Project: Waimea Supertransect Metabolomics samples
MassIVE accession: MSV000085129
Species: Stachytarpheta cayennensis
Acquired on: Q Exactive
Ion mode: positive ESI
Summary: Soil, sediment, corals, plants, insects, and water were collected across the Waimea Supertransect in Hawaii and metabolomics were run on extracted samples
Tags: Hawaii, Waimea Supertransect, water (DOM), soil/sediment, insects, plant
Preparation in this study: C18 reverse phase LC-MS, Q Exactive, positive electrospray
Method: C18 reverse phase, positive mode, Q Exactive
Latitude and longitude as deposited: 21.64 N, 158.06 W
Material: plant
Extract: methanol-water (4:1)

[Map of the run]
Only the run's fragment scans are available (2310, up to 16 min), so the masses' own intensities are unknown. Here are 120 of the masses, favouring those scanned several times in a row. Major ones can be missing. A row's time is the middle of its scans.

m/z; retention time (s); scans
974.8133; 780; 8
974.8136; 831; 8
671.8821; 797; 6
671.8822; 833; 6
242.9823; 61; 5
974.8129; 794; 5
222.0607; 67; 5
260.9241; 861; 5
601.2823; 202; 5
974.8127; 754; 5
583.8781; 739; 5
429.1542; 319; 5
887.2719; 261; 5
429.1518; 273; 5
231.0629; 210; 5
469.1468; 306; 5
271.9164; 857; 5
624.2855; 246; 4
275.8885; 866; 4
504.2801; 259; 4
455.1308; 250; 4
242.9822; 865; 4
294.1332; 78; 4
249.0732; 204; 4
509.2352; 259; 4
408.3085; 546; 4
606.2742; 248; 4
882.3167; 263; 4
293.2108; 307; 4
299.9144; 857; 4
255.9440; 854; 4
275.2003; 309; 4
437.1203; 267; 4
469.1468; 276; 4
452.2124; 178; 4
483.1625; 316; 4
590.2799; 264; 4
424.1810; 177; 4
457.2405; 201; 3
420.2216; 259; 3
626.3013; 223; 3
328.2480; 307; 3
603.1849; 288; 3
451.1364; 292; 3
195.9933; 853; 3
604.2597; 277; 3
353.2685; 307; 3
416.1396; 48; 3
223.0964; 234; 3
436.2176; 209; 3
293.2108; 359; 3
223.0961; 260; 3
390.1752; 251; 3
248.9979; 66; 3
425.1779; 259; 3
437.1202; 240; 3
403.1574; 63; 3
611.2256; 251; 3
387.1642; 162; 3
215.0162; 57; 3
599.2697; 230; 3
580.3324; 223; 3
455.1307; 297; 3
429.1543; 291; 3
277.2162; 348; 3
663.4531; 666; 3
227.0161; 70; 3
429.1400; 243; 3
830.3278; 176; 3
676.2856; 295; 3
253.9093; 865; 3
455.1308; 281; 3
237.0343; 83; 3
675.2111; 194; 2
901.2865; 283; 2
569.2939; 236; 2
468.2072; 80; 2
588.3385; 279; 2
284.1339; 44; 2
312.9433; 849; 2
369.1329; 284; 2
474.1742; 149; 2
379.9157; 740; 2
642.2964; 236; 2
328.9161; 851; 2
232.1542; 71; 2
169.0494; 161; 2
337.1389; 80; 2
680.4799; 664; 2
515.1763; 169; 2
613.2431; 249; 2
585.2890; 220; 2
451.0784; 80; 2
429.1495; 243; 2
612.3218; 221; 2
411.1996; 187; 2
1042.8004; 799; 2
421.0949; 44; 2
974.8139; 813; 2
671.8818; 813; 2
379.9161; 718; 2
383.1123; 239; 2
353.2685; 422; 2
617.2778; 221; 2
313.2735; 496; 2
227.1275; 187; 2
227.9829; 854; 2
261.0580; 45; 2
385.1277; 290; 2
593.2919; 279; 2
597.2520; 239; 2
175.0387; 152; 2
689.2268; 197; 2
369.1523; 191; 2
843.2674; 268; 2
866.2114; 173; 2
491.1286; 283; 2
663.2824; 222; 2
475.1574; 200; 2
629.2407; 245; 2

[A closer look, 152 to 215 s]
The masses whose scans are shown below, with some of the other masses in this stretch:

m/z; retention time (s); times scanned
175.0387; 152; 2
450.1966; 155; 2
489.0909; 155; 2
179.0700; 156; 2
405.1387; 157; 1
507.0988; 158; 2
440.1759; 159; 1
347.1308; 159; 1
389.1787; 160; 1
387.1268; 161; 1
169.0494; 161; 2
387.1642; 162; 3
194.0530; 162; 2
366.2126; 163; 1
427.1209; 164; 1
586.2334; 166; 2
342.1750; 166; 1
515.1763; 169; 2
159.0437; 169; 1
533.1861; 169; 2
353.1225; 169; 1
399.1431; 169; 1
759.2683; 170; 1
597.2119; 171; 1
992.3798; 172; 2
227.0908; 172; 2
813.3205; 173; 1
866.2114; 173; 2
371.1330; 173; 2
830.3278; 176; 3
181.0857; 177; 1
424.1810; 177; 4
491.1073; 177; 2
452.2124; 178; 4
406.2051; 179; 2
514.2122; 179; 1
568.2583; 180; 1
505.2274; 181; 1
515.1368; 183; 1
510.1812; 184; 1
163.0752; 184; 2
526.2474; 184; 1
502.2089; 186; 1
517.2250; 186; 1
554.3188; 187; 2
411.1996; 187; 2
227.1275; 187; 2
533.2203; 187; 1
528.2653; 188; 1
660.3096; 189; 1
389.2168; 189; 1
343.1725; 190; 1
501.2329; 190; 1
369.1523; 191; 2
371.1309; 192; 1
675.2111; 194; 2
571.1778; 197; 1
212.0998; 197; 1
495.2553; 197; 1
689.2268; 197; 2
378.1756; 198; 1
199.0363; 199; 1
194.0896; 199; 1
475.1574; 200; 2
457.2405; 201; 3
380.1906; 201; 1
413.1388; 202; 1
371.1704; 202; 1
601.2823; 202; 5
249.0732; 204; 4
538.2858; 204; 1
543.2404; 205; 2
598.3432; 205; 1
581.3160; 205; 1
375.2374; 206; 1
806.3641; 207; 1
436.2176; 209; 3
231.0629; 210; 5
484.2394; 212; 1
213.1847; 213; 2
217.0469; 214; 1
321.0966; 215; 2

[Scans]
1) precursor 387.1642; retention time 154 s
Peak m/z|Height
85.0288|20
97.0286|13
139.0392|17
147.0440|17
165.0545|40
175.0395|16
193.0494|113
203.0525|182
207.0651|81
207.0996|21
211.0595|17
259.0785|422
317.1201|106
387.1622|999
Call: Ion formula probably C16H28NaO9+. Estimated probability 0.59.
Peaks: 387.1622 C16H28NaO9+ precursor; 317.1201 C12H22NaO8+ (loss of C4H6O); 259.0785 C9H16NaO7+; 211.0595 C10H11O5+; 207.0996 C10H16NaO3+; 207.0651 C11H11O4+; 203.0525 C6H12NaO6+; 193.0494 C10H9O4+; 165.0545 C9H9O3+; 147.0440 C9H7O2+; 85.0288 C4H5O2+

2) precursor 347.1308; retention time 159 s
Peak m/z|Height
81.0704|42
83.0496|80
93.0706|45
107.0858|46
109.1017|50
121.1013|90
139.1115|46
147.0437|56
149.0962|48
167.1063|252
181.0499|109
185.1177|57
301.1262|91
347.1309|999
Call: Likely formula C13H24O9 ([M+Na]+, ion C13H24NaO9+). A better scan would help confirm this. Estimated probability 0.90.
Peaks: 347.1309 C13H24NaO9+ precursor; 301.1262 C12H22NaO7+ (loss of CH2O2); 185.1177 C10H17O3+; 181.0499 C9H9O4+; 167.1063 C10H15O2+; 149.0962 C10H13O+; 147.0437 C9H7O2+; 139.1115 C9H15O+; 121.1013 C9H13+; 109.1017 C8H13+; 107.0858 C8H11+; 93.0706 C7H9+; 83.0496 C5H7O+; 81.0704 C6H9+
Ranked candidates for C13H24O9 [M+Na]+: O=C(O)C(O)CCCCCOC1OC(CO)C(O)C(O)C1O (in silico): 0.10; something else: 0.90

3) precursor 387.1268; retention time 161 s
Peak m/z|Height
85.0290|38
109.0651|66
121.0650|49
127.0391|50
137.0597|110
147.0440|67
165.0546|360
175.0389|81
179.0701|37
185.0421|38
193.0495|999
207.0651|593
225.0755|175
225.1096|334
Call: Ion formula probably C17H23O10+. Estimated probability 0.79.
Peaks: 225.0755 C11H13O5+; 207.0651 C11H11O4+; 193.0495 C10H9O4+; 175.0389 C10H7O3+; 165.0546 C9H9O3+; 147.0440 C9H7O2+; 137.0597 C8H9O2+; 127.0391 C6H7O3+; 121.0650 C8H9O+; 109.0651 C7H9O+

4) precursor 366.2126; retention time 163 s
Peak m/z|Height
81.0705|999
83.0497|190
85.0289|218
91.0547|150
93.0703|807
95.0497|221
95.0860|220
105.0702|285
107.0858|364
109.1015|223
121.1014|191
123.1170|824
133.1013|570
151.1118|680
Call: Likely formula C16H28O8 ([M+NH4]+, ion C16H32NO8+). Estimated probability 0.99.
Peaks: 151.1118 C10H15O+; 133.1013 C10H13+; 123.1170 C9H15+; 121.1014 C9H13+; 109.1015 C8H13+; 107.0858 C8H11+; 105.0702 C8H9+; 95.0860 C7H11+; 95.0497 C6H7O+; 93.0703 C7H9+; 91.0547 C7H7+; 85.0289 C4H5O2+; 83.0497 C5H7O+; 81.0705 C6H9+

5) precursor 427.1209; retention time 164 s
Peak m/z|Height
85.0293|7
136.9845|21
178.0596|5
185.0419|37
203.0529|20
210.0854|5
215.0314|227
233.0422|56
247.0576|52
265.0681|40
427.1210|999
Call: Tentative: Theviridoside (C17H24O11, [M+Na]+), COC(=O)C1=COC(OC2OC(CO)C(O)C(O)C2O)C2C(CO)=CCC12O, or a close isomer. (Prenol lipids).
Peaks: 427.1210 C17H24NaO11+ precursor; 265.0681 C11H14NaO6+; 247.0576 C11H12NaO5+; 233.0422 C10H10NaO5+; 215.0314 C10H8NaO4+; 203.0529 C6H12NaO6+; 185.0419 C6H10NaO5+

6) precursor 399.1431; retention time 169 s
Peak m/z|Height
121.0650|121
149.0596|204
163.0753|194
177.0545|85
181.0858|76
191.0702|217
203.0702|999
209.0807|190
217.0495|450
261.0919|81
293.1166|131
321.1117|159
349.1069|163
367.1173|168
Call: Ion formula probably C22H23O7+. Estimated probability 0.78.
Peaks: 367.1173 C21H19O6+ (loss of CH4O); 349.1069 C21H17O5+; 321.1117 C20H17O4+ (loss of C2H6O3); 293.1166 C19H17O3+; 261.0919 C18H13O2+; 217.0495 C12H9O4+; 209.0807 C11H13O4+; 203.0702 C12H11O3+; 191.0702 C11H11O3+; 181.0858 C10H13O3+; 177.0545 C10H9O3+; 163.0753 C10H11O2+; 149.0596 C9H9O2+; 121.0650 C8H9O+

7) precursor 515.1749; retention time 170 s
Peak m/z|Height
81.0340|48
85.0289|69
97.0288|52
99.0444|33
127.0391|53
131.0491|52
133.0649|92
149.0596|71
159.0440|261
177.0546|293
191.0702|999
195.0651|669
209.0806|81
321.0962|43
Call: Composition C23H31O13+; not identified further. Estimated probability 0.98.
Peaks: 321.0962 C16H17O7+; 209.0806 C11H13O4+; 195.0651 C10H11O4+; 191.0702 C11H11O3+; 177.0546 C10H9O3+; 159.0440 C10H7O2+; 149.0596 C9H9O2+; 133.0649 C9H9O+; 131.0491 C9H7O+; 127.0391 C6H7O3+; 97.0288 C5H5O2+; 85.0289 C4H5O2+; 81.0340 C5H5O+

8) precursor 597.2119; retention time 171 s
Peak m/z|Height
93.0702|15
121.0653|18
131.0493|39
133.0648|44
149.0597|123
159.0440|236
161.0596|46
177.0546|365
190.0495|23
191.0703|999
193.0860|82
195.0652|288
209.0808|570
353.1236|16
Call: Formula candidates: C35H33O9+ 0.82; C23H37N2O16+ 0.09. If right, neutral C35H32O9, [M+H]+. If C35H33O9+: assigned ions: 209.0808 C11H13O4+, 195.0652 C10H11O4+, 193.0860 C11H13O3+, 191.0703 C11H11O3+, 177.0546 C10H9O3+, 161.0596 C10H9O2+, 159.0440 C10H7O2+, 149.0597 C9H9O2+, 133.0648 C9H9O+. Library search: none.

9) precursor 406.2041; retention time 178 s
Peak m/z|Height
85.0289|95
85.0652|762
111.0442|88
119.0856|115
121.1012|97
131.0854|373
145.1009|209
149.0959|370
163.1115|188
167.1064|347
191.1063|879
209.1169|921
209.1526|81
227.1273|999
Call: Formula candidates: C22H32NO4S+ 0.86. If right, neutral C22H31NO4S, [M+H]+. If C22H32NO4S+: peaks explained: 227.1273 C12H19O4+, 209.1169 C12H17O3+, 191.1063 C12H15O2+, 167.1064 C10H15O2+, 163.1115 C11H15O+, 149.0959 C10H13O+, 145.1009 C11H13+, 131.0854 C10H11+, 121.1012 C9H13+, 119.0856 C9H11+, 111.0442 C6H7O2+, 85.0652 C5H9O+, 85.0289 C4H5O2+. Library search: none.

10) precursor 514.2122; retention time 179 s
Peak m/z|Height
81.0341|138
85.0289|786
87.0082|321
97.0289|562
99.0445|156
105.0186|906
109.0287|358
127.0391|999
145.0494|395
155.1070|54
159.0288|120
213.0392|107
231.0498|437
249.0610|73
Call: Likely formula C20H32O14 ([M+NH4]+, ion C20H36NO14+). Estimated probability 0.99.
Peaks: 249.0610 C9H13O8+; 231.0498 C9H11O7+; 213.0392 C9H9O6+; 159.0288 C6H7O5+; 155.1070 C9H15O2+; 145.0494 C6H9O4+; 127.0391 C6H7O3+; 109.0287 C6H5O2+; 105.0186 C3H5O4+; 99.0445 C5H7O2+; 97.0289 C5H5O2+; 87.0082 C3H3O3+; 85.0289 C4H5O2+; 81.0341 C5H5O+

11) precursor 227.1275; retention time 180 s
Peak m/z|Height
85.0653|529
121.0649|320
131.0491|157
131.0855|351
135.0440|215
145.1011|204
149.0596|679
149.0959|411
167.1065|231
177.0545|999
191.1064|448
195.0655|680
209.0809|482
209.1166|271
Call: Likely formula C12H18O4 ([M+H]+, ion C12H19O4+). Estimated probability 0.90.
Peaks: 209.1166 C12H17O3+ (loss of H2O); 191.1064 C12H15O2+ (loss of 2 H2O); 167.1065 C10H15O2+ (loss of C2H4O2); 149.0959 C10H13O+ (loss of C2H6O3); 149.0596 C9H9O2+; 145.1011 C11H13+; 131.0855 C10H11+; 131.0491 C9H7O+; 121.0649 C8H9O+; 85.0653 C5H9O+

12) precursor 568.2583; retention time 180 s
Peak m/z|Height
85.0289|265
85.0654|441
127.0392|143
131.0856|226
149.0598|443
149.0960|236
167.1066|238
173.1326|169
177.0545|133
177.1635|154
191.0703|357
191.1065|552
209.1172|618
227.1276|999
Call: Likely formula C24H38O14 ([M+NH4]+, ion C24H42NO14+). Estimated probability 0.93. Likely class: Fatty Acyls.
Peaks: 227.1276 C12H19O4+; 209.1172 C12H17O3+; 191.1065 C12H15O2+; 191.0703 C11H11O3+; 177.1635 C13H21+; 177.0545 C10H9O3+; 173.1326 C13H17+; 167.1066 C10H15O2+; 149.0960 C10H13O+; 149.0598 C9H9O2+; 131.0856 C10H11+; 127.0392 C6H7O3+; 85.0654 C5H9O+; 85.0289 C4H5O2+
Ranked candidates for C24H38O14 [M+NH4]+: O=C(O)CC1CCC(=O)C1CC=CCCOC1OC(COC2OC(CO)C(O)C(O)C2O)C(O)C(O)C1O (in silico): 0.06; O=C(O)CC1CCC(=O)C1CC=CCCOC1OC(CO)C(O)C(O)C1OC1OC(CO)C(O)C(O)C1O (in silico): 0.04; CC=CC(CC1C(=O)CCC1CC(=O)O)OC1OC(CO)C(OC2OC(CO)C(O)C(O)C2O)C(O)C1O: 0.03; something else: 0.87

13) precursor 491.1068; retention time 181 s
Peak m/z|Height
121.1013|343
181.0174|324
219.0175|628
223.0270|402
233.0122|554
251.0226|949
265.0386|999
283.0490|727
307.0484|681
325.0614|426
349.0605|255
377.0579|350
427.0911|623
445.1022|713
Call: Likely metal adduct ion. Estimated probability 0.52.

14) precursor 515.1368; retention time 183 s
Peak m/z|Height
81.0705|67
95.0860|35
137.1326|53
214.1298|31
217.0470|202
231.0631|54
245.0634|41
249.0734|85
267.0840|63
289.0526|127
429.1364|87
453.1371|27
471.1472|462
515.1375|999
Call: Likely formula C20H28O14 ([M+Na]+, ion C20H28NaO14+). Estimated probability 0.98.
Peaks: 515.1375 C20H28NaO14+ precursor; 471.1472 C19H28NaO12+ (loss of CO2); 453.1371 C19H26NaO11+ (loss of CH2O3); 429.1364 C17H26NaO11+ (loss of C3H2O3); 289.0526 C9H14NaO9+; 267.0840 C11H16NaO6+; 249.0734 C11H14NaO5+; 245.0634 C8H14NaO7+; 231.0631 C11H12NaO4+; 217.0470 C10H10NaO4+; 137.1326 C10H17+; 95.0860 C7H11+; 81.0705 C6H9+
Ranked candidates for C20H28O14 [M+Na]+: COC(=O)C1=COC(OC2OC(COC(=O)CC(=O)O)C(O)C(O)C2O)C2C1C(O)CC2(C)O (in silico): 0.12; something else: 0.88

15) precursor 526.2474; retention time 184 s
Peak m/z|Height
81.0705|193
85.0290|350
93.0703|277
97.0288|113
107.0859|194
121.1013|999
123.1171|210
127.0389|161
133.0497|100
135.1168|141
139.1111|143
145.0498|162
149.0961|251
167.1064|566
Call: Tentatively CC(=CCOC1OC(CO)C(O)C(O)C1O)CCC=C(C)C(=O)OC1OC(CO)C(O)C(O)C1O or a related isomer (C22H36O13, [M+NH4]+). Estimated probability 0.51.
Peaks: 167.1064 C10H15O2+; 149.0961 C10H13O+; 145.0498 C6H9O4+; 139.1111 C9H15O+; 135.1168 C10H15+; 133.0497 C5H9O4+; 127.0389 C6H7O3+; 123.1171 C9H15+; 121.1013 C9H13+; 107.0859 C8H11+; 97.0288 C5H5O2+; 93.0703 C7H9+; 85.0290 C4H5O2+; 81.0705 C6H9+
Ranked candidates for C22H36O13 [M+NH4]+: CC(=CCOC1OC(CO)C(O)C(O)C1O)CCC=C(C)C(=O)OC1OC(CO)C(O)C(O)C1O: 0.20; 6-O-Oleuropeoylsucrose, CC(C)(O)C1CC=C(C(=O)OCC2OC(OC3(CO)OC(CO)C(O)C3O)C(O)C(O)C2O)CC1: 0.03; something else: 0.77

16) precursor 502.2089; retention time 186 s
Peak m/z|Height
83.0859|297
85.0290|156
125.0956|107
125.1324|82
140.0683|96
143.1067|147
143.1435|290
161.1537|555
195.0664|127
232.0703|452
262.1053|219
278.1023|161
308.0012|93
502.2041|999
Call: By mass alone: 161.1537 C9H21O2+, 143.1435 C9H19O+, 143.1067 C8H15O2+, 125.1324 C9H17+, 85.0290 C4H5O2+, 83.0859 C6H11+. Formula: undetermined. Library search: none.

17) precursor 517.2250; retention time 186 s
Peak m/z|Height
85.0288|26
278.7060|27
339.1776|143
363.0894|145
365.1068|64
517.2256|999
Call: Likely formula C22H38O12 ([M+Na]+, ion C22H38NaO12+). Estimated probability 0.96.
Peaks: 517.2256 C22H38NaO12+ precursor; 365.1068 C12H22NaO11+; 363.0894 C12H20NaO11+; 339.1776 C16H28NaO6+; 85.0288 C4H5O2+

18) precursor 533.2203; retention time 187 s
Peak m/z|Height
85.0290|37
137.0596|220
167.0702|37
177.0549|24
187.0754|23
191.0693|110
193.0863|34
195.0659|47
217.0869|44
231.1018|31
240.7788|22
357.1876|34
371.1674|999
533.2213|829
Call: Likely formula C22H38O13 ([M+Na]+, ion C22H38NaO13+). A better scan would help confirm this. Estimated probability 0.91.
Peaks: 533.2213 C22H38NaO13+ precursor; 371.1674 C16H28NaO8+; 217.0869 C13H13O3+; 195.0659 C10H11O4+; 137.0596 C8H9O2+
Ranked candidates for C22H38O13 [M+Na]+: CC(C)CC(=O)OC1C(CO)OC(OC2(CO)OC(CO)C(O)C2O)C(OC(=O)CC(C)C)C1O: 0.06; CCC(C)C(=O)OC1C(O)C(OC2(CO)OC(CO)C(O)C2O)OC(CO)C1OC(=O)CC(C)C: 0.06; CC(C)CC(=O)OC1C(CO)OC(OC2(CO)OC(CO)C(O)C2O)C(O)C1OC(=O)CC(C)C: 0.05; CCC(C)C(=O)OC1C(CO)OC(OC2(CO)OC(CO)C(O)C2O)C(OC(=O)C(C)CC)C1O: 0.04; something else: 0.79

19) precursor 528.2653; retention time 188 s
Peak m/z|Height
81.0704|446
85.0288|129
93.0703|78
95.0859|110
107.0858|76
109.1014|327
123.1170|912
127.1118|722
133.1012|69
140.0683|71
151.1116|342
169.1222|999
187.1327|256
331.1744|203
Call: Appears at about the same time as scan 18, and the two masses fit one molecule, C22H38O13, as [M+Na]+ there and [M+NH4]+ here. So this ion is probably C22H42NO13+.
Peaks: 331.1744 C16H27O7+; 187.1327 C10H19O3+; 169.1222 C10H17O2+; 151.1116 C10H15O+; 133.1012 C10H13+; 127.1118 C8H15O+; 123.1170 C9H15+; 109.1014 C8H13+; 107.0858 C8H11+; 95.0859 C7H11+; 93.0703 C7H9+; 85.0288 C4H5O2+; 81.0704 C6H9+

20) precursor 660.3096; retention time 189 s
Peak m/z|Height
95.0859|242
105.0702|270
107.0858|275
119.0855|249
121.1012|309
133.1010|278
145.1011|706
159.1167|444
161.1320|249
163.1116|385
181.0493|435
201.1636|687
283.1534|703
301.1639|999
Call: By mass alone: 163.1116 C11H15O+, 159.1167 C12H15+, 145.1011 C11H13+, 133.1010 C10H13+, 121.1012 C9H13+, 119.0855 C9H11+, 107.0858 C8H11+, 105.0702 C8H9+, 95.0859 C7H11+. Formula: undetermined. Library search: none.

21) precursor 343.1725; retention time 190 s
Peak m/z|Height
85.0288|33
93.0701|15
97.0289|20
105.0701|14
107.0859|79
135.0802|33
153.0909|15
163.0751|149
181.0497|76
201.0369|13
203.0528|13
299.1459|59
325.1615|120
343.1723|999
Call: Losses from the precursor: H2O to 325.1615. Formula candidates: C15H28NaO7+ 0.54; C21H27O2S+ 0.38. If right, neutral C15H28O7, [M+Na]+. If C15H28NaO7+: fragment formulas: 325.1615 C15H26NaO6+, 299.1459 C13H24NaO6+, 203.0528 C6H12NaO6+, 201.0369 C6H10NaO6+, 181.0497 C9H9O4+, 163.0751 C10H11O2+, 153.0909 C9H13O2+, 135.0802 C9H11O+, 107.0859 C8H11+, 105.0701 C8H9+, 97.0289 C5H5O2+, 93.0701 C7H9+, 85.0288 C4H5O2+. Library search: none.

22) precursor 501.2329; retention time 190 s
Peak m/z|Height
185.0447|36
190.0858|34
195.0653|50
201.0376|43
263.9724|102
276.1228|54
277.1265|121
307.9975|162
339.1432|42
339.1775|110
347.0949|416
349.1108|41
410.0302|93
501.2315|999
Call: Ion formula probably C24H37O11+. Another ion of the same compound would help confirm this.

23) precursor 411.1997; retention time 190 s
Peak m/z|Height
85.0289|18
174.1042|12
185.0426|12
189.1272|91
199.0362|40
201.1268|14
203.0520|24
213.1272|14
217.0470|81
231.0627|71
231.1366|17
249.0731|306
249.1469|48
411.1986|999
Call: Losses from the precursor: C6H10O5 to 249.1469. By mass alone: 85.0289 C4H5O2+. Formula: undetermined. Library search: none.

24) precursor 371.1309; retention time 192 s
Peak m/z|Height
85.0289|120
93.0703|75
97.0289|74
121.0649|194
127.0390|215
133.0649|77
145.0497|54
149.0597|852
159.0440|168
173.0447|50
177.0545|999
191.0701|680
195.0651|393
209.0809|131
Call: By mass alone: 173.0447 C7H9O5+, 145.0497 C6H9O4+, 127.0390 C6H7O3+, 121.0649 C8H9O+, 97.0289 C5H5O2+, 93.0703 C7H9+, 85.0289 C4H5O2+. Formula candidates: C15H24NaO9+ 0.41. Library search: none.

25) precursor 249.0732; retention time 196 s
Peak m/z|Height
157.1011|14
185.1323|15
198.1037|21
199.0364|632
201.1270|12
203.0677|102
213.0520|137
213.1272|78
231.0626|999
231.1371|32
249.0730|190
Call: Tentatively Genipin, COC(=O)C1=COC(O)C2C(CO)=CCC12 (C11H14O5, [M+Na]+). Estimated probability 0.58. Likely class: Prenol lipids.
Peaks: 249.0730 C11H14NaO5+ precursor; 231.0626 C11H12NaO4+ (loss of H2O); 203.0677 C10H12NaO3+ (loss of CH2O2)
Ranked candidates for C11H14O5 [M+Na]+: Genipin, COC(=O)C1=COC(O)C2C(CO)=CCC12: 0.58; COC(=O)C1=C2CCC(C)=C2C(O)OC1O: 0.07; something else: 0.35

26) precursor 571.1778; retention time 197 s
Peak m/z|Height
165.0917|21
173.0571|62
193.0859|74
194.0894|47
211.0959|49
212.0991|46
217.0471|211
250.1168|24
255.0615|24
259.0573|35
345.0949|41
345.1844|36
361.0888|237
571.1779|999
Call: Likely formula C27H32O12 ([M+Na]+, ion C27H32NaO12+). Estimated probability 0.76.
Peaks: 571.1779 C27H32NaO12+ precursor; 361.0888 C16H18NaO8+; 345.1844 C24H25O2+; 345.0949 C16H18NaO7+; 259.0573 C12H12NaO5+; 217.0471 C10H10NaO4+; 211.0959 C11H15O4+; 193.0859 C11H13O3+; 173.0571 C9H10NaO2+; 165.0917 C10H13O2+
Ranked candidates for C27H32O12 [M+Na]+: COc1cc(C=CC(=O)OCC2OC(Oc3c(OC)cc(C=CCO)cc3OC)C(O)C(O)C2O)ccc1O (in silico): 0.07; COc1cc(C=CC(=O)O)ccc1OCC1OC(Oc2c(OC)cc(C=CCO)cc2OC)C(O)C(O)C1O (in silico): 0.04; something else: 0.89

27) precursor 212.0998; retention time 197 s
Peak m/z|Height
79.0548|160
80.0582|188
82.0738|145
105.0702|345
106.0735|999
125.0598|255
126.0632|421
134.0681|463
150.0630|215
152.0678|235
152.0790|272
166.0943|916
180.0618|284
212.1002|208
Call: Composition C11H15O4+; not identified further. What was isolated is the M+1 isotope of that ion.

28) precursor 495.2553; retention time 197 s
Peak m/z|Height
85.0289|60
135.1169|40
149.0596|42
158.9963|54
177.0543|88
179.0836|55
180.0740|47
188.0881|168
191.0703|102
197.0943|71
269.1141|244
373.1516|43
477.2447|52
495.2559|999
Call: Losses from the precursor: H2O to 477.2447. By mass alone: 135.1169 C10H15+, 85.0289 C4H5O2+. Formula: undetermined. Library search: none.

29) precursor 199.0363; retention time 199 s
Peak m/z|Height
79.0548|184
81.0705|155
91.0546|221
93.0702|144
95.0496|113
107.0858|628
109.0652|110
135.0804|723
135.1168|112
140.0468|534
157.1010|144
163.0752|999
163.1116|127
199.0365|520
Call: Composition C10H8NaO3+; not identified further. Another ion of the same compound would help confirm this. Much of the strong signal is not assigned to this ion.

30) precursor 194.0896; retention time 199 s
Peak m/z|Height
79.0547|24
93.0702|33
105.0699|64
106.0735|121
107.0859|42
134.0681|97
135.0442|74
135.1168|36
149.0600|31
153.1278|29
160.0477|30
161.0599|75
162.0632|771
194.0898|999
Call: Losses from the precursor: CH4O to 162.0632, C2H4O2 to 134.0681. Formula: undetermined. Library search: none.

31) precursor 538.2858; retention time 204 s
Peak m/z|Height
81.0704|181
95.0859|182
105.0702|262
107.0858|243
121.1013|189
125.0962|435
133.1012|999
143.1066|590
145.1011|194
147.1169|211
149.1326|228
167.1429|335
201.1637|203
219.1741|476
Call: Likely formula C24H40O12 ([M+NH4]+, ion C24H44NO12+). Estimated probability 0.83.
Peaks: 219.1741 C15H23O+; 201.1637 C15H21+; 167.1429 C11H19O+; 149.1326 C11H17+; 147.1169 C11H15+; 145.1011 C11H13+; 143.1066 C8H15O2+; 133.1012 C10H13+; 125.0962 C8H13O+; 121.1013 C9H13+; 107.0858 C8H11+; 105.0702 C8H9+; 95.0859 C7H11+; 81.0704 C6H9+

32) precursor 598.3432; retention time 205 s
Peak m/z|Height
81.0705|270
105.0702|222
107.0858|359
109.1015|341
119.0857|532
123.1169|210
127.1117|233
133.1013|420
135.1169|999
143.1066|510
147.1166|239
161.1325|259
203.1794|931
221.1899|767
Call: Likely formula C27H48O13 ([M+NH4]+, ion C27H52NO13+). Estimated probability 0.99.
Peaks: 221.1899 C15H25O+; 203.1794 C15H23+; 161.1325 C12H17+; 147.1166 C11H15+; 143.1066 C8H15O2+; 135.1169 C10H15+; 133.1013 C10H13+; 127.1117 C8H15O+; 123.1169 C9H15+; 119.0857 C9H11+; 109.1015 C8H13+; 107.0858 C8H11+; 105.0702 C8H9+; 81.0705 C6H9+

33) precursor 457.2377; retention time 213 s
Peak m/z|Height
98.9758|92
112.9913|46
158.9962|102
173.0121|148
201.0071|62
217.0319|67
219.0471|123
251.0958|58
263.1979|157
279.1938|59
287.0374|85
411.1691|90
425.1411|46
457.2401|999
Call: Formula: undetermined. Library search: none.

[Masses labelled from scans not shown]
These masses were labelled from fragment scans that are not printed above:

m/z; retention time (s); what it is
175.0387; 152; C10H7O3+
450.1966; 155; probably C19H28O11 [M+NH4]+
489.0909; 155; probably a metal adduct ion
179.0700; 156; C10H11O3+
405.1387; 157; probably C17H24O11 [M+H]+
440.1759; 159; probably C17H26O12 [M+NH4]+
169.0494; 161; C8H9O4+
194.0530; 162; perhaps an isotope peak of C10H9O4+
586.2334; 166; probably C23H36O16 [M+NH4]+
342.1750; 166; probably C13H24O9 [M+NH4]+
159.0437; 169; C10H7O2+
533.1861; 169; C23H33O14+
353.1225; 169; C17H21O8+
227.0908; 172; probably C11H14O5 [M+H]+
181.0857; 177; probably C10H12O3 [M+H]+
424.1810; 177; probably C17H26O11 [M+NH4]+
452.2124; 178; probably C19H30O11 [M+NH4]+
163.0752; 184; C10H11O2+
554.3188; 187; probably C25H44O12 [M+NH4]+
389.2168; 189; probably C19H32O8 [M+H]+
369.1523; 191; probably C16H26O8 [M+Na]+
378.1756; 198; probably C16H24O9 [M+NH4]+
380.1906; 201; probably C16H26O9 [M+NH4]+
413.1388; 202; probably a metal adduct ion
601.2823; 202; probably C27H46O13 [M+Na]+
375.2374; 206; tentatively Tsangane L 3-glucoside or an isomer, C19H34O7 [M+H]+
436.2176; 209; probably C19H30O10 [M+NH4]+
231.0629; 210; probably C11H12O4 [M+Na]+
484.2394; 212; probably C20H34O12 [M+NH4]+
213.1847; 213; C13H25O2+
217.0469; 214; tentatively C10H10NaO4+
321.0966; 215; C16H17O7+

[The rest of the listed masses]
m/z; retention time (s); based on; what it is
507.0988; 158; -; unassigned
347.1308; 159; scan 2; probably C13H24O9 [M+Na]+
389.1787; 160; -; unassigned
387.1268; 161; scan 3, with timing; probably [M+H-H2O]+ of the molecule that gives 405.1387 (C17H24O11)
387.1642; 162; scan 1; tentatively C16H28NaO9+
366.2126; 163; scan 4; probably C16H28O8 [M+NH4]+
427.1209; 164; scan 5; tentatively Theviridoside or an isomer, C17H24O11 [M+Na]+
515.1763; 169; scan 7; C23H31O13+
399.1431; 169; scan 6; tentatively C22H23O7+
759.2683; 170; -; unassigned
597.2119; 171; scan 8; unassigned
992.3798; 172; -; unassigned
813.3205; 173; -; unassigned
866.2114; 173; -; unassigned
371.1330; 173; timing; probably [M+H-2H2O]+ of the molecule that gives 424.1810 (C17H26O11)
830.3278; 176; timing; probably [2M+NH4]+ of the molecule that gives 424.1810 (C17H26O11)
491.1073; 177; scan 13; probably a metal adduct ion
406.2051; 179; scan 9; unassigned
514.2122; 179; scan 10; probably C20H32O14 [M+NH4]+
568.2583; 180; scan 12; probably C24H38O14 [M+NH4]+
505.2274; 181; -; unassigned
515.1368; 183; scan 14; probably C20H28O14 [M+Na]+
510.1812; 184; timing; probably [M+NH4]+ of the molecule that gives 515.1368 (C20H28O14)
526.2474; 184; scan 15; tentatively CC(=CCOC1OC(CO)C(O)C(O)C1O)CCC=C(C)C(=O)OC1OC(CO)C(O)C(O)C1O or an isomer, C22H36O13 [M+NH4]+
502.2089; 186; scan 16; unassigned
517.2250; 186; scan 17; probably C22H38O12 [M+Na]+
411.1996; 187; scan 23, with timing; probably [M+Na]+ of the molecule that gives 389.2168 (C19H32O8)
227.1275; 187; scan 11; probably C12H18O4 [M+H]+
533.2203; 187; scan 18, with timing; probably [M+Na]+ of the molecule that gives 528.2653 (C22H38O13)
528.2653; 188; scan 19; probably C22H38O13 [M+NH4]+
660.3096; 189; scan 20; unassigned
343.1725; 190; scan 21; unassigned
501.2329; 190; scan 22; tentatively C24H37O11+
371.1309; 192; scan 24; unassigned
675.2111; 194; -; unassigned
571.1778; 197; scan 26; probably C27H32O12 [M+Na]+
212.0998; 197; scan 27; perhaps an isotope peak of C11H15O4+
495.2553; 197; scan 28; unassigned
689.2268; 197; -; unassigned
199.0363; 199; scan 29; probably C10H8NaO3+ (the spectrum may be mixed)
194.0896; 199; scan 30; unassigned
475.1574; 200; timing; probably [2M+Na]+ of the molecule that gives 249.0732 (tentatively Genipin)
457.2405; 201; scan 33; unassigned
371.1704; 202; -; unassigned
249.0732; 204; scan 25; tentatively Genipin, C11H14O5 [M+Na]+
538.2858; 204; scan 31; probably C24H40O12 [M+NH4]+
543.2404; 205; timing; probably [M+Na]+ of the molecule that gives 538.2858 (C24H40O12)
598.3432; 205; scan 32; probably C27H48O13 [M+NH4]+
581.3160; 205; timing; probably [M+H]+ of the molecule that gives 598.3432 (C27H48O13)
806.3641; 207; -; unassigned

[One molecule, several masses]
- At 157 s, 2 masses probably come from one molecule, C17H24O11: 405.1387 [M+H]+ and 387.1268 [M+H-H2O]+.
- At 177 s, 3 masses probably come from one molecule, C17H26O11: 424.1810 [M+NH4]+, 371.1330 [M+H-2H2O]+ and 830.3278 [2M+NH4]+.
- At 183 s, 2 masses probably come from one molecule, C20H28O14: 515.1368 [M+Na]+ and 510.1812 [M+NH4]+.
- At 188 s, 2 masses probably come from one molecule, C22H38O13: 528.2653 [M+NH4]+ and 533.2203 [M+Na]+.
- At 189 s, 2 masses probably come from one molecule, C19H32O8: 389.2168 [M+H]+ and 411.1996 [M+Na]+.
- At 204 s, 2 masses probably come from one molecule, tentatively Genipin (C11H14O5): 249.0732 [M+Na]+ and 475.1574 [2M+Na]+.
- At 204 s, 2 masses probably come from one molecule, C24H40O12: 538.2858 [M+NH4]+ and 543.2404 [M+Na]+.
- At 205 s, 2 masses probably come from one molecule, C27H48O13: 598.3432 [M+NH4]+ and 581.3160 [M+H]+.